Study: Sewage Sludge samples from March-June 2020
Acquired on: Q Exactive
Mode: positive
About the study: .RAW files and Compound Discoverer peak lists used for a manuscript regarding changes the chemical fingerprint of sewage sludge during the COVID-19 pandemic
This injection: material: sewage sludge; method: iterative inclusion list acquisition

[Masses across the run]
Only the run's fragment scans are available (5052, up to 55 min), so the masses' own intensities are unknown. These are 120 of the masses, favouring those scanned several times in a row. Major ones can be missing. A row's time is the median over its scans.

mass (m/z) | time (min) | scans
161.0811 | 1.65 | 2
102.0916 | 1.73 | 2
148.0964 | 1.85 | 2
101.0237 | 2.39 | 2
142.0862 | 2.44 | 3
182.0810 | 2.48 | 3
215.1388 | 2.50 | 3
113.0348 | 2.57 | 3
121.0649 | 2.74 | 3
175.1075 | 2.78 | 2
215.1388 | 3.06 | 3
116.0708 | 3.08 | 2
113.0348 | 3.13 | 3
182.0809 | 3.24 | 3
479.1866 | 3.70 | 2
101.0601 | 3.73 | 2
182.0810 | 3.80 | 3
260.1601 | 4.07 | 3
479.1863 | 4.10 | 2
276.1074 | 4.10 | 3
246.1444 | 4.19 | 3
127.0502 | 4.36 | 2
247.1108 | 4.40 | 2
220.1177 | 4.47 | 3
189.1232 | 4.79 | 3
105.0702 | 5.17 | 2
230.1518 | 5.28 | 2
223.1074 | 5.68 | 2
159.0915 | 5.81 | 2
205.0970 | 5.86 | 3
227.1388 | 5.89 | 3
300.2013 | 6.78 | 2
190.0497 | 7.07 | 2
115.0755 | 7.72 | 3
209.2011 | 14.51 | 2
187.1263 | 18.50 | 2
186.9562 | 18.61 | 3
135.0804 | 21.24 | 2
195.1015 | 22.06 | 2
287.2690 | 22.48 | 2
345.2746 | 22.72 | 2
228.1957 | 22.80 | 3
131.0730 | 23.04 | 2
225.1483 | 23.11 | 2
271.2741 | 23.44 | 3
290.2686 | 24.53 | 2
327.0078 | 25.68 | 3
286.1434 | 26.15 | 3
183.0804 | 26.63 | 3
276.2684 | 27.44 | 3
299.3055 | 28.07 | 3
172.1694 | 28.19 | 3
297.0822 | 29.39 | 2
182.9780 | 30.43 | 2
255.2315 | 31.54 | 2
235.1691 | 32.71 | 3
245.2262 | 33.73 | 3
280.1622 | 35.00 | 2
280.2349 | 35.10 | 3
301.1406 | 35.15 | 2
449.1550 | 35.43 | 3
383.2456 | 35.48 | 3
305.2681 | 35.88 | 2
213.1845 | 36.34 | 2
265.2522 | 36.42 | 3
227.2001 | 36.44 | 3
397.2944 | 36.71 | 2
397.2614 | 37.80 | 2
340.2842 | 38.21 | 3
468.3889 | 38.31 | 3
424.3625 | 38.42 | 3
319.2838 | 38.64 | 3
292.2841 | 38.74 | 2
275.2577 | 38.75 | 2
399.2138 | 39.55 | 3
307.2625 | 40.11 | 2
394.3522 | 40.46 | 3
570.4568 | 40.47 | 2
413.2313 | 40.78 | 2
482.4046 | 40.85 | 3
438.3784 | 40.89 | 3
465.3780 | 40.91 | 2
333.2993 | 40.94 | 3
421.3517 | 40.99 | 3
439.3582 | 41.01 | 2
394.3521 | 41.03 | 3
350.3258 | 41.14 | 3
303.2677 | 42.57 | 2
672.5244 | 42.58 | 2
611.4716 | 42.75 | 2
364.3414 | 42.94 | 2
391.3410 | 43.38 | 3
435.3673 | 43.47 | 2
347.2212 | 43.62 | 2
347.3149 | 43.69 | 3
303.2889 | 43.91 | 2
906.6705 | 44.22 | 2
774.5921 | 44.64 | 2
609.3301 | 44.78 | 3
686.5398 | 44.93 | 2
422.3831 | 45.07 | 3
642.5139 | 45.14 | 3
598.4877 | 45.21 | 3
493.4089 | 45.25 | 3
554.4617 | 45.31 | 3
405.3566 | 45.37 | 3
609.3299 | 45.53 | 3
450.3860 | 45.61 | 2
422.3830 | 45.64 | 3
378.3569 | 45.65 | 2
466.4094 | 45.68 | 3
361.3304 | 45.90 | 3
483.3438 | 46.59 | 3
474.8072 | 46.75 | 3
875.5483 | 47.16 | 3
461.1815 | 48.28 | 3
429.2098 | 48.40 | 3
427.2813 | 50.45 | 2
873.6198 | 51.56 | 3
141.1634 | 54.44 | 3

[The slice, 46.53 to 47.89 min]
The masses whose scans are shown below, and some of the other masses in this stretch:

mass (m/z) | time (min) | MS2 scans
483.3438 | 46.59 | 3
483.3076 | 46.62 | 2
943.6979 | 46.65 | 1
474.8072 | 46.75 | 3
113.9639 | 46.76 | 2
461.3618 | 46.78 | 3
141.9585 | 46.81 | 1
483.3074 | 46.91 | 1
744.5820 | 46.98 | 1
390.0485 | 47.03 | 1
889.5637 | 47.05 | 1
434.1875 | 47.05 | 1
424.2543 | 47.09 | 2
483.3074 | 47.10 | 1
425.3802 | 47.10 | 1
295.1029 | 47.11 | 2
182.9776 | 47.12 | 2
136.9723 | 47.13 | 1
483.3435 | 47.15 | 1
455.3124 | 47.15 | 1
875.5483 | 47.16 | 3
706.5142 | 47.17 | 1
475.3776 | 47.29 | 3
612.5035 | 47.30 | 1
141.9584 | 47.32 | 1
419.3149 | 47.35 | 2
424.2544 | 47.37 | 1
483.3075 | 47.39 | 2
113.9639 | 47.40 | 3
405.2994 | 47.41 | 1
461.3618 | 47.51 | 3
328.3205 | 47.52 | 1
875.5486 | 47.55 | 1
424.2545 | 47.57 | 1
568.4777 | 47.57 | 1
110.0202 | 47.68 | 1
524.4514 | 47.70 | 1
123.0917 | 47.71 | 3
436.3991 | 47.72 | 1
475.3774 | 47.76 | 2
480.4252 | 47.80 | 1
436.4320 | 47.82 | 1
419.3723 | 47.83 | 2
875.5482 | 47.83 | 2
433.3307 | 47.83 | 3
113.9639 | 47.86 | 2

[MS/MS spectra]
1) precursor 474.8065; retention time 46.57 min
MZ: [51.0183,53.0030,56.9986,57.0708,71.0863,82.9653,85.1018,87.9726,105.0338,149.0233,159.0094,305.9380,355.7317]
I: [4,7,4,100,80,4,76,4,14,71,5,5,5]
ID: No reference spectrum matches. Formula: undetermined. Low-mass fragments fit 149.0233 C8H5O3+, 85.1018 C6H13+.

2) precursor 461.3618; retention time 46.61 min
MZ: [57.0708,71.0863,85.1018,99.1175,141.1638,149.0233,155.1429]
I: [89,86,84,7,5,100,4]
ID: [M+H]+ of C29H48O4; a weak lead is CC(C)CCCCCCCCOC(=O)c1ccccc1C(=O)OCCCCCCCC(C)C or something close to it. (p = 0.51). Likely class: Benzene and substituted derivatives.
Chance of each structure for C29H48O4 [M+H]+:
  CC(C)CCCCCCCCOC(=O)c1ccccc1C(=O)OCCCCCCCC(C)C (16%)
  1-O-decyl 2-O-undecyl benzene-1,2-dicarboxylate, CCCCCCCCCCCOC(=O)c1ccccc1C(=O)OCCCCCCCCCC (8%)
  CC(C)CCCCCCCCCCOC(=O)c1ccccc1C(=O)OCCCCCC(C)C (5%)
  1-O-decyl 2-O-(9-methyldecyl) benzene-1,2-dicarboxylate, CCCCCCCCCCOC(=O)c1ccccc1C(=O)OCCCCCCCCC(C)C (4%)
  2-O-(8-methylnonyl) 1-O-undecyl benzene-1,2-dicarboxylate, CCCCCCCCCCCOC(=O)c1ccccc1C(=O)OCCCCCCCC(C)C (3%)
  other (64%)

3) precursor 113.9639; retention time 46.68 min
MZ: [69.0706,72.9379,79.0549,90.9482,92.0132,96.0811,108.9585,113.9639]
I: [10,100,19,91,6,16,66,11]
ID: Likely iron adduct ion: FeC2H4NO+. (p = 0.97)

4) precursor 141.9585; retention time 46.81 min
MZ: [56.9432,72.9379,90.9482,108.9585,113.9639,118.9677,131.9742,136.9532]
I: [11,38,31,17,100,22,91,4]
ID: Reads as inorganic or metal-containing ion. (p = 0.80)

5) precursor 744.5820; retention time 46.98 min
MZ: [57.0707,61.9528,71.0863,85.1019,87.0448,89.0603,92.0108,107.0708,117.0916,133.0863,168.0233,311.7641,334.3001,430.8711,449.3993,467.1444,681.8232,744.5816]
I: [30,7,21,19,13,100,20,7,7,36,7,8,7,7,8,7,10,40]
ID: Fragment formulas: 133.0863 C6H13O3+, 89.0603 C4H9O2+, 57.0707 C4H9+. [M+NH4]+ of C38H78O12; a weak lead is CCCCCCCCCCCCCCCCOCCOCCOCCOCCOCCOCCOCCOCCOCCOCCOCCO or something close to it. (p = 0.61) Likely class: Organooxygen compounds.

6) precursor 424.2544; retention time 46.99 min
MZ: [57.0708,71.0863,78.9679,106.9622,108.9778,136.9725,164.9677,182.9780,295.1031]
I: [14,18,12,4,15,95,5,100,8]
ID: Ion C20H42NO4S2+, likely [M+NH4]+ of C20H38O4S2; structure open. (p = 0.93).
Chance of each structure for C20H38O4S2 [M+NH4]+:
  CCCCC(CC)COC(=O)CSSCC(=O)OCC(CC)CCCC (21%)
  CC(C)CCCCCOC(=O)CSSCC(=O)OCCCCCC(C)C (7%)
  octyl 2-[(2-octoxy-2-oxoethyl)disulfanyl]acetate, CCCCCCCCOC(=O)CSSCC(=O)OCCCCCCCC (4%)
  CCCCCC(CC)OC(=O)CSSCC(=O)OC(CC)CCCCC (4%)
  other (64%)

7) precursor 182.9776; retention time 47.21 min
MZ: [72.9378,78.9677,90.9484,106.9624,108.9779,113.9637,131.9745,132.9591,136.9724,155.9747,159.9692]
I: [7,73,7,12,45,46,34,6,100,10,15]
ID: Assigned product ions: 136.9724 C3H5O2S2+, 108.9779 C2H5OS2+, 106.9624 C2H3OS2+, 78.9677 CH3S2+. Ion C4H7O4S2+, likely [M+H]+ of C4H6O4S2; structure open. (p = 0.95).
Chance of each structure for C4H6O4S2 [M+H]+:
  2-(carboxymethyldisulfanyl)acetic acid, O=C(O)CSSCC(=O)O (40%)
  other (60%)

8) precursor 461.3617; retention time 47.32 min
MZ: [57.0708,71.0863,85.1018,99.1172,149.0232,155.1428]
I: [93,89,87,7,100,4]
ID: [M+H]+ of C29H48O4; a weak lead is CC(C)CCCCCCCCOC(=O)c1ccccc1C(=O)OCCCCCCCC(C)C or something close to it. (p = 0.51).
Chance of each structure for C29H48O4 [M+H]+:
  CC(C)CCCCCCCCOC(=O)c1ccccc1C(=O)OCCCCCCCC(C)C (16%)
  1-O-decyl 2-O-undecyl benzene-1,2-dicarboxylate, CCCCCCCCCCCOC(=O)c1ccccc1C(=O)OCCCCCCCCCC (8%)
  CC(C)CCCCCCCCCCOC(=O)c1ccccc1C(=O)OCCCCCC(C)C (5%)
  1-O-decyl 2-O-(9-methyldecyl) benzene-1,2-dicarboxylate, CCCCCCCCCCOC(=O)c1ccccc1C(=O)OCCCCCCCCC(C)C (4%)
  2-O-(8-methylnonyl) 1-O-undecyl benzene-1,2-dicarboxylate, CCCCCCCCCCCOC(=O)c1ccccc1C(=O)OCCCCCCCC(C)C (3%)
  other (64%)

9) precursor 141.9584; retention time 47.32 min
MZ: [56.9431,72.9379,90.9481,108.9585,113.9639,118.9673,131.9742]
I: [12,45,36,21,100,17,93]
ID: Reads as inorganic or metal-containing ion. (p = 0.80)

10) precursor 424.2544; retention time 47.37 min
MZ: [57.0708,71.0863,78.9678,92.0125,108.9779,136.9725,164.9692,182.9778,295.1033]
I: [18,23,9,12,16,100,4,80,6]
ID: Fragment formulas: 182.9778 C4H7O4S2+, 136.9725 C3H5O2S2+. Ion C20H42NO4S2+, likely [M+NH4]+ of C20H38O4S2; structure open. (p = 0.93).
Chance of each structure for C20H38O4S2 [M+NH4]+:
  CCCCC(CC)COC(=O)CSSCC(=O)OCC(CC)CCCC (21%)
  CC(C)CCCCCOC(=O)CSSCC(=O)OCCCCCC(C)C (7%)
  octyl 2-[(2-octoxy-2-oxoethyl)disulfanyl]acetate, CCCCCCCCOC(=O)CSSCC(=O)OCCCCCCCC (4%)
  CCCCCC(CC)OC(=O)CSSCC(=O)OC(CC)CCCCC (4%)
  other (64%)

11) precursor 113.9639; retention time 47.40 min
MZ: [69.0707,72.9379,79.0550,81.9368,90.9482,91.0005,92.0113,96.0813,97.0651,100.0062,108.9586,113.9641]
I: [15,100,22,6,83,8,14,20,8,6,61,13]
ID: Likely iron adduct ion: FeC2H4NO+. (p = 0.97)

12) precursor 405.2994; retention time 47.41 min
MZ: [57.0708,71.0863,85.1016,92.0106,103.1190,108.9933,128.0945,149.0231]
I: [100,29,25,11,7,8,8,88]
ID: Ion C25H41O4+, likely [M+H]+ of C25H40O4; structure open. (p = 0.97). Likely class: Benzene and substituted derivatives.
Chance of each structure for C25H40O4 [M+H]+:
  1-O-heptyl 2-O-(8-methylnonyl) benzene-1,2-dicarboxylate, CCCCCCCOC(=O)c1ccccc1C(=O)OCCCCCCCC(C)C (20%)
  CC(C)CCCCCCCOC(=O)c1ccccc1C(=O)OCCCCC(C)C (in silico) (10%)
  CC(C)CCCCCCOC(=O)c1ccccc1C(=O)OCCCCCC(C)C (5%)
  CCCCCCCCCCOC(=O)c1ccccc1C(=O)OC(C(C)C)C(C)C (4%)
  other (61%)

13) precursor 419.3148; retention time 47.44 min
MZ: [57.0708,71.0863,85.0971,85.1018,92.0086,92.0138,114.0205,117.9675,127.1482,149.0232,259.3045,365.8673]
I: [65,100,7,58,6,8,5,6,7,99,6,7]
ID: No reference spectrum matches. Formula: undetermined. Low-mass fragments fit 127.1482 C9H19+, 85.1018 C6H13+.

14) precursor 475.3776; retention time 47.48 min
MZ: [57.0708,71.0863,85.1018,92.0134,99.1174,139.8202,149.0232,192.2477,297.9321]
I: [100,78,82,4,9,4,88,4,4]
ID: Ion C30H51O4+, likely [M+H]+ of C30H50O4; structure open. (p = 0.88).
Chance of each structure for C30H50O4 [M+H]+:
  bis(9-methyldecyl) benzene-1,2-dicarboxylate, CC(C)CCCCCCCCOC(=O)c1ccccc1C(=O)OCCCCCCCCC(C)C (15%)
  Diundecyl phthalate, CCCCCCCCCCCOC(=O)c1ccccc1C(=O)OCCCCCCCCCCC (7%)
  bis(3,7,7-trimethyloctyl) benzene-1,2-dicarboxylate, CC(CCCC(C)(C)C)CCOC(=O)c1ccccc1C(=O)OCCC(C)CCCC(C)(C)C (5%)
  other (73%)

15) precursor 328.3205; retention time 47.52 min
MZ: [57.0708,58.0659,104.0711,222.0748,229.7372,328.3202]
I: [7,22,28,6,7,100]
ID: Peaks explained: 104.0711 C4H10NO2+, 58.0659 C3H8N+. Ion C20H42NO2+, likely [M+H]+ of C20H41NO2; structure open. (p = 0.81).
Chance of each structure for C20H41NO2 [M+H]+:
  2-[[(2R)-hexadecan-2-yl]amino]butanoic acid, CCCCCCCCCCCCCCC(C)NC(CC)C(=O)O (11%)
  hexadecyl 2-(dimethylamino)acetate, CCCCCCCCCCCCCCCCOC(=O)CN(C)C (4%)
  N,N-Dimethylsphingosine, CCCCCCCCCCCCCC=CC(O)C(CO)N(C)C (4%)
  other (81%)

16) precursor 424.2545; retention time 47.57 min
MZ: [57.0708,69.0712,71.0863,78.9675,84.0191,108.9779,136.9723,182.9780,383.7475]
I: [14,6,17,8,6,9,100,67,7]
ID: Ion C20H42NO4S2+, likely [M+NH4]+ of C20H38O4S2; structure open. (p = 0.92).
Chance of each structure for C20H38O4S2 [M+NH4]+:
  CCCCC(CC)COC(=O)CSSCC(=O)OCC(CC)CCCC (21%)
  CC(C)CCCCCOC(=O)CSSCC(=O)OCCCCCC(C)C (7%)
  octyl 2-[(2-octoxy-2-oxoethyl)disulfanyl]acetate, CCCCCCCCOC(=O)CSSCC(=O)OCCCCCCCC (4%)
  CCCCCC(CC)OC(=O)CSSCC(=O)OC(CC)CCCCC (4%)
  other (64%)

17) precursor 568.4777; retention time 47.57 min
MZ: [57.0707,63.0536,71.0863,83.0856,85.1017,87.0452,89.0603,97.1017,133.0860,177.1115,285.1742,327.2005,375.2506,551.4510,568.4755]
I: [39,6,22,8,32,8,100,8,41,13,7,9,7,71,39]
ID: [M+NH4]+ of C30H62O8; a weak lead is CCCCCCCCCCCCCCCCOCCOCCOCCOCCOCCOCCOCCO or something close to it. (p = 0.64)

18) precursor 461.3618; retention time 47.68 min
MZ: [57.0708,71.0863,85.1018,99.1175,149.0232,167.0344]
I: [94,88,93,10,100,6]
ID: [M+H]+ of C29H48O4; a weak lead is CC(C)CCCCCCCCOC(=O)c1ccccc1C(=O)OCCCCCCCC(C)C or something close to it. (p = 0.51).
Chance of each structure for C29H48O4 [M+H]+:
  CC(C)CCCCCCCCOC(=O)c1ccccc1C(=O)OCCCCCCCC(C)C (16%)
  1-O-decyl 2-O-undecyl benzene-1,2-dicarboxylate, CCCCCCCCCCCOC(=O)c1ccccc1C(=O)OCCCCCCCCCC (8%)
  CC(C)CCCCCCCCCCOC(=O)c1ccccc1C(=O)OCCCCCC(C)C (5%)
  1-O-decyl 2-O-(9-methyldecyl) benzene-1,2-dicarboxylate, CCCCCCCCCCOC(=O)c1ccccc1C(=O)OCCCCCCCCC(C)C (4%)
  2-O-(8-methylnonyl) 1-O-undecyl benzene-1,2-dicarboxylate, CCCCCCCCCCCOC(=O)c1ccccc1C(=O)OCCCCCCCC(C)C (3%)
  other (64%)

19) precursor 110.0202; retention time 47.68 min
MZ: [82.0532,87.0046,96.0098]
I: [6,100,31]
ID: Reads as inorganic or metal-containing ion. (p = 0.92)

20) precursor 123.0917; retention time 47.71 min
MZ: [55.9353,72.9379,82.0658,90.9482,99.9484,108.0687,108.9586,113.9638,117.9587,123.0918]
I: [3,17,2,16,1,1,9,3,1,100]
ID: Tentative composition C7H11N2+. This spectrum alone may not be enough to confirm it.

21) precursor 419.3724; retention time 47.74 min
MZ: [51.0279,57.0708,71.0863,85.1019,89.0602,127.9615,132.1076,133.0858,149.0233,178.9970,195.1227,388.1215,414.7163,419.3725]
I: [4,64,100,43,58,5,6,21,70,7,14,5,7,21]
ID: Tentative composition C24H51O5+. (p = 0.65).
Chance of each structure for C24H50O5 [M+H]+:
  2-[2-[2-(2-hexadecoxyethoxy)ethoxy]ethoxy]ethanol, CCCCCCCCCCCCCCCCOCCOCCOCCOCCO (49%)
  other (51%)

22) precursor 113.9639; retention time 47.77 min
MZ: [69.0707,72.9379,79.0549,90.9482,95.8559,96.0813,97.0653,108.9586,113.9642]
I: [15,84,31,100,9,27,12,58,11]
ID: Likely iron adduct ion: FeC2H4NO+. (p = 0.97)

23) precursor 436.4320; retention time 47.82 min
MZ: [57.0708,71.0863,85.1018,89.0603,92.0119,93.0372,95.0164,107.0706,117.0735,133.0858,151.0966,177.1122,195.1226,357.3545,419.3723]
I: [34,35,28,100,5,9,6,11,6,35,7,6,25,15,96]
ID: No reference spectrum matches. Formula: undetermined. Low-mass fragments fit 107.0706 C4H11O3+, 89.0603 C4H9O2+, 85.1018 C6H13+.

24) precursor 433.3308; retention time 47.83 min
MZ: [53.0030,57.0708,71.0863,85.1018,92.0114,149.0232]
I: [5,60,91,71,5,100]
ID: Ion C27H45O4+, likely [M+H]+ of C27H44O4; structure open. (p = 0.92).
Chance of each structure for C27H44O4 [M+H]+:
  CC(C)CCCCCCCOC(=O)c1ccccc1C(=O)OCCCCCCC(C)C (14%)
  2-O-decyl 1-O-nonyl benzene-1,2-dicarboxylate, CCCCCCCCCCOC(=O)c1ccccc1C(=O)OCCCCCCCCC (9%)
  other (77%)

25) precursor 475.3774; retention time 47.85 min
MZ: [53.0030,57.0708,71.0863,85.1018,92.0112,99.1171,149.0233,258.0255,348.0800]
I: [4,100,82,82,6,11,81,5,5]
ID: Ion C30H51O4+, likely [M+H]+ of C30H50O4; structure open. (p = 0.88).
Chance of each structure for C30H50O4 [M+H]+:
  bis(9-methyldecyl) benzene-1,2-dicarboxylate, CC(C)CCCCCCCCOC(=O)c1ccccc1C(=O)OCCCCCCCCC(C)C (15%)
  Diundecyl phthalate, CCCCCCCCCCCOC(=O)c1ccccc1C(=O)OCCCCCCCCCCC (7%)
  bis(3,7,7-trimethyloctyl) benzene-1,2-dicarboxylate, CC(CCCC(C)(C)C)CCOC(=O)c1ccccc1C(=O)OCCC(C)CCCC(C)(C)C (5%)
  other (73%)

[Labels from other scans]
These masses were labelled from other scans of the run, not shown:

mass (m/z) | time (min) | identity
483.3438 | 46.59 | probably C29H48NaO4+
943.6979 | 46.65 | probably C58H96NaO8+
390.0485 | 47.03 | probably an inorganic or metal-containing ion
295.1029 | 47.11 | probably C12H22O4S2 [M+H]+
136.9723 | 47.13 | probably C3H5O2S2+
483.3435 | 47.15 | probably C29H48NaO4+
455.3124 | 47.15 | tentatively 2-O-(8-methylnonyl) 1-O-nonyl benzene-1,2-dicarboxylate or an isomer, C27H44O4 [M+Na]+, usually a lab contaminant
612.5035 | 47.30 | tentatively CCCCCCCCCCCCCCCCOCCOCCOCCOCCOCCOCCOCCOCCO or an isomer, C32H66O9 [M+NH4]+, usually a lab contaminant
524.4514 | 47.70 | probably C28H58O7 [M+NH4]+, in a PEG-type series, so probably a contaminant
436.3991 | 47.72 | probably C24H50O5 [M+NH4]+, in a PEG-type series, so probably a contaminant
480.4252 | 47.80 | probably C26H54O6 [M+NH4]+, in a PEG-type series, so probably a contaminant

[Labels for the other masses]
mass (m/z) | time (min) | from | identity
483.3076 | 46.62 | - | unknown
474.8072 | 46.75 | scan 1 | unknown
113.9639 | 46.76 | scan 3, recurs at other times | probably an iron adduct ion (perhaps background, or a peak's tail)
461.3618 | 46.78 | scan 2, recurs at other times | tentatively CC(C)CCCCCCCCOC(=O)c1ccccc1C(=O)OCCCCCCCC(C)C or an isomer, C29H48O4 [M+H]+, usually a lab contaminant (perhaps background, or a peak's tail)
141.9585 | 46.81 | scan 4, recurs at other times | probably an inorganic or metal-containing ion (perhaps background, or a peak's tail)
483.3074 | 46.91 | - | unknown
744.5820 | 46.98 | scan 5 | tentatively CCCCCCCCCCCCCCCCOCCOCCOCCOCCOCCOCCOCCOCCOCCOCCOCCO or an isomer, C38H78O12 [M+NH4]+, usually a lab contaminant
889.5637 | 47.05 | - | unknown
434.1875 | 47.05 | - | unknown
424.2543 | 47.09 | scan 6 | probably C20H38O4S2 [M+NH4]+
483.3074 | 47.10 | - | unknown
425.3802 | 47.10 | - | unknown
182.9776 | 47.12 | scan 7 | probably C4H6O4S2 [M+H]+
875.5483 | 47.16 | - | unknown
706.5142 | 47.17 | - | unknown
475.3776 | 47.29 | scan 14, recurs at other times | probably C30H50O4 [M+H]+ (perhaps background, or a peak's tail)
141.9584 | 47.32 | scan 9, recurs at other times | probably an inorganic or metal-containing ion (perhaps background, or a peak's tail)
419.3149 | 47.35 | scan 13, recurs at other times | unknown (perhaps background, or a peak's tail)
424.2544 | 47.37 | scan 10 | probably C20H38O4S2 [M+NH4]+
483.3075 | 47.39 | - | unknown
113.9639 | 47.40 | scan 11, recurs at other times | probably an iron adduct ion (perhaps background, or a peak's tail)
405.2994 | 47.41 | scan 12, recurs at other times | probably C25H40O4 [M+H]+ (perhaps background, or a peak's tail)
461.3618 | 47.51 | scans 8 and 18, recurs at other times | tentatively CC(C)CCCCCCCCOC(=O)c1ccccc1C(=O)OCCCCCCCC(C)C or an isomer, C29H48O4 [M+H]+, usually a lab contaminant (perhaps background, or a peak's tail)
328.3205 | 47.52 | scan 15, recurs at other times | probably C20H41NO2 [M+H]+ (perhaps background, or a peak's tail)
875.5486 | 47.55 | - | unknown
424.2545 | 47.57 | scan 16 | probably C20H38O4S2 [M+NH4]+
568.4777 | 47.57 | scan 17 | tentatively CCCCCCCCCCCCCCCCOCCOCCOCCOCCOCCOCCOCCO or an isomer, C30H62O8 [M+NH4]+, usually a lab contaminant
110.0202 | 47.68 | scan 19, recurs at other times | probably an inorganic or metal-containing ion (perhaps background, or a peak's tail)
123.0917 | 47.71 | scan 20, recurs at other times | tentatively C7H11N2+ (perhaps background, or a peak's tail)
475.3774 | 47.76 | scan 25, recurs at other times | probably C30H50O4 [M+H]+ (perhaps background, or a peak's tail)
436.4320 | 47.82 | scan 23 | unknown
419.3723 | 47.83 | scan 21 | tentatively C24H51O5+
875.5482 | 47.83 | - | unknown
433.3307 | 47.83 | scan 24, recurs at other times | probably C27H44O4 [M+H]+ (perhaps background, or a peak's tail)
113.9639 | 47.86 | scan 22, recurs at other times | probably an iron adduct ion (perhaps background, or a peak's tail)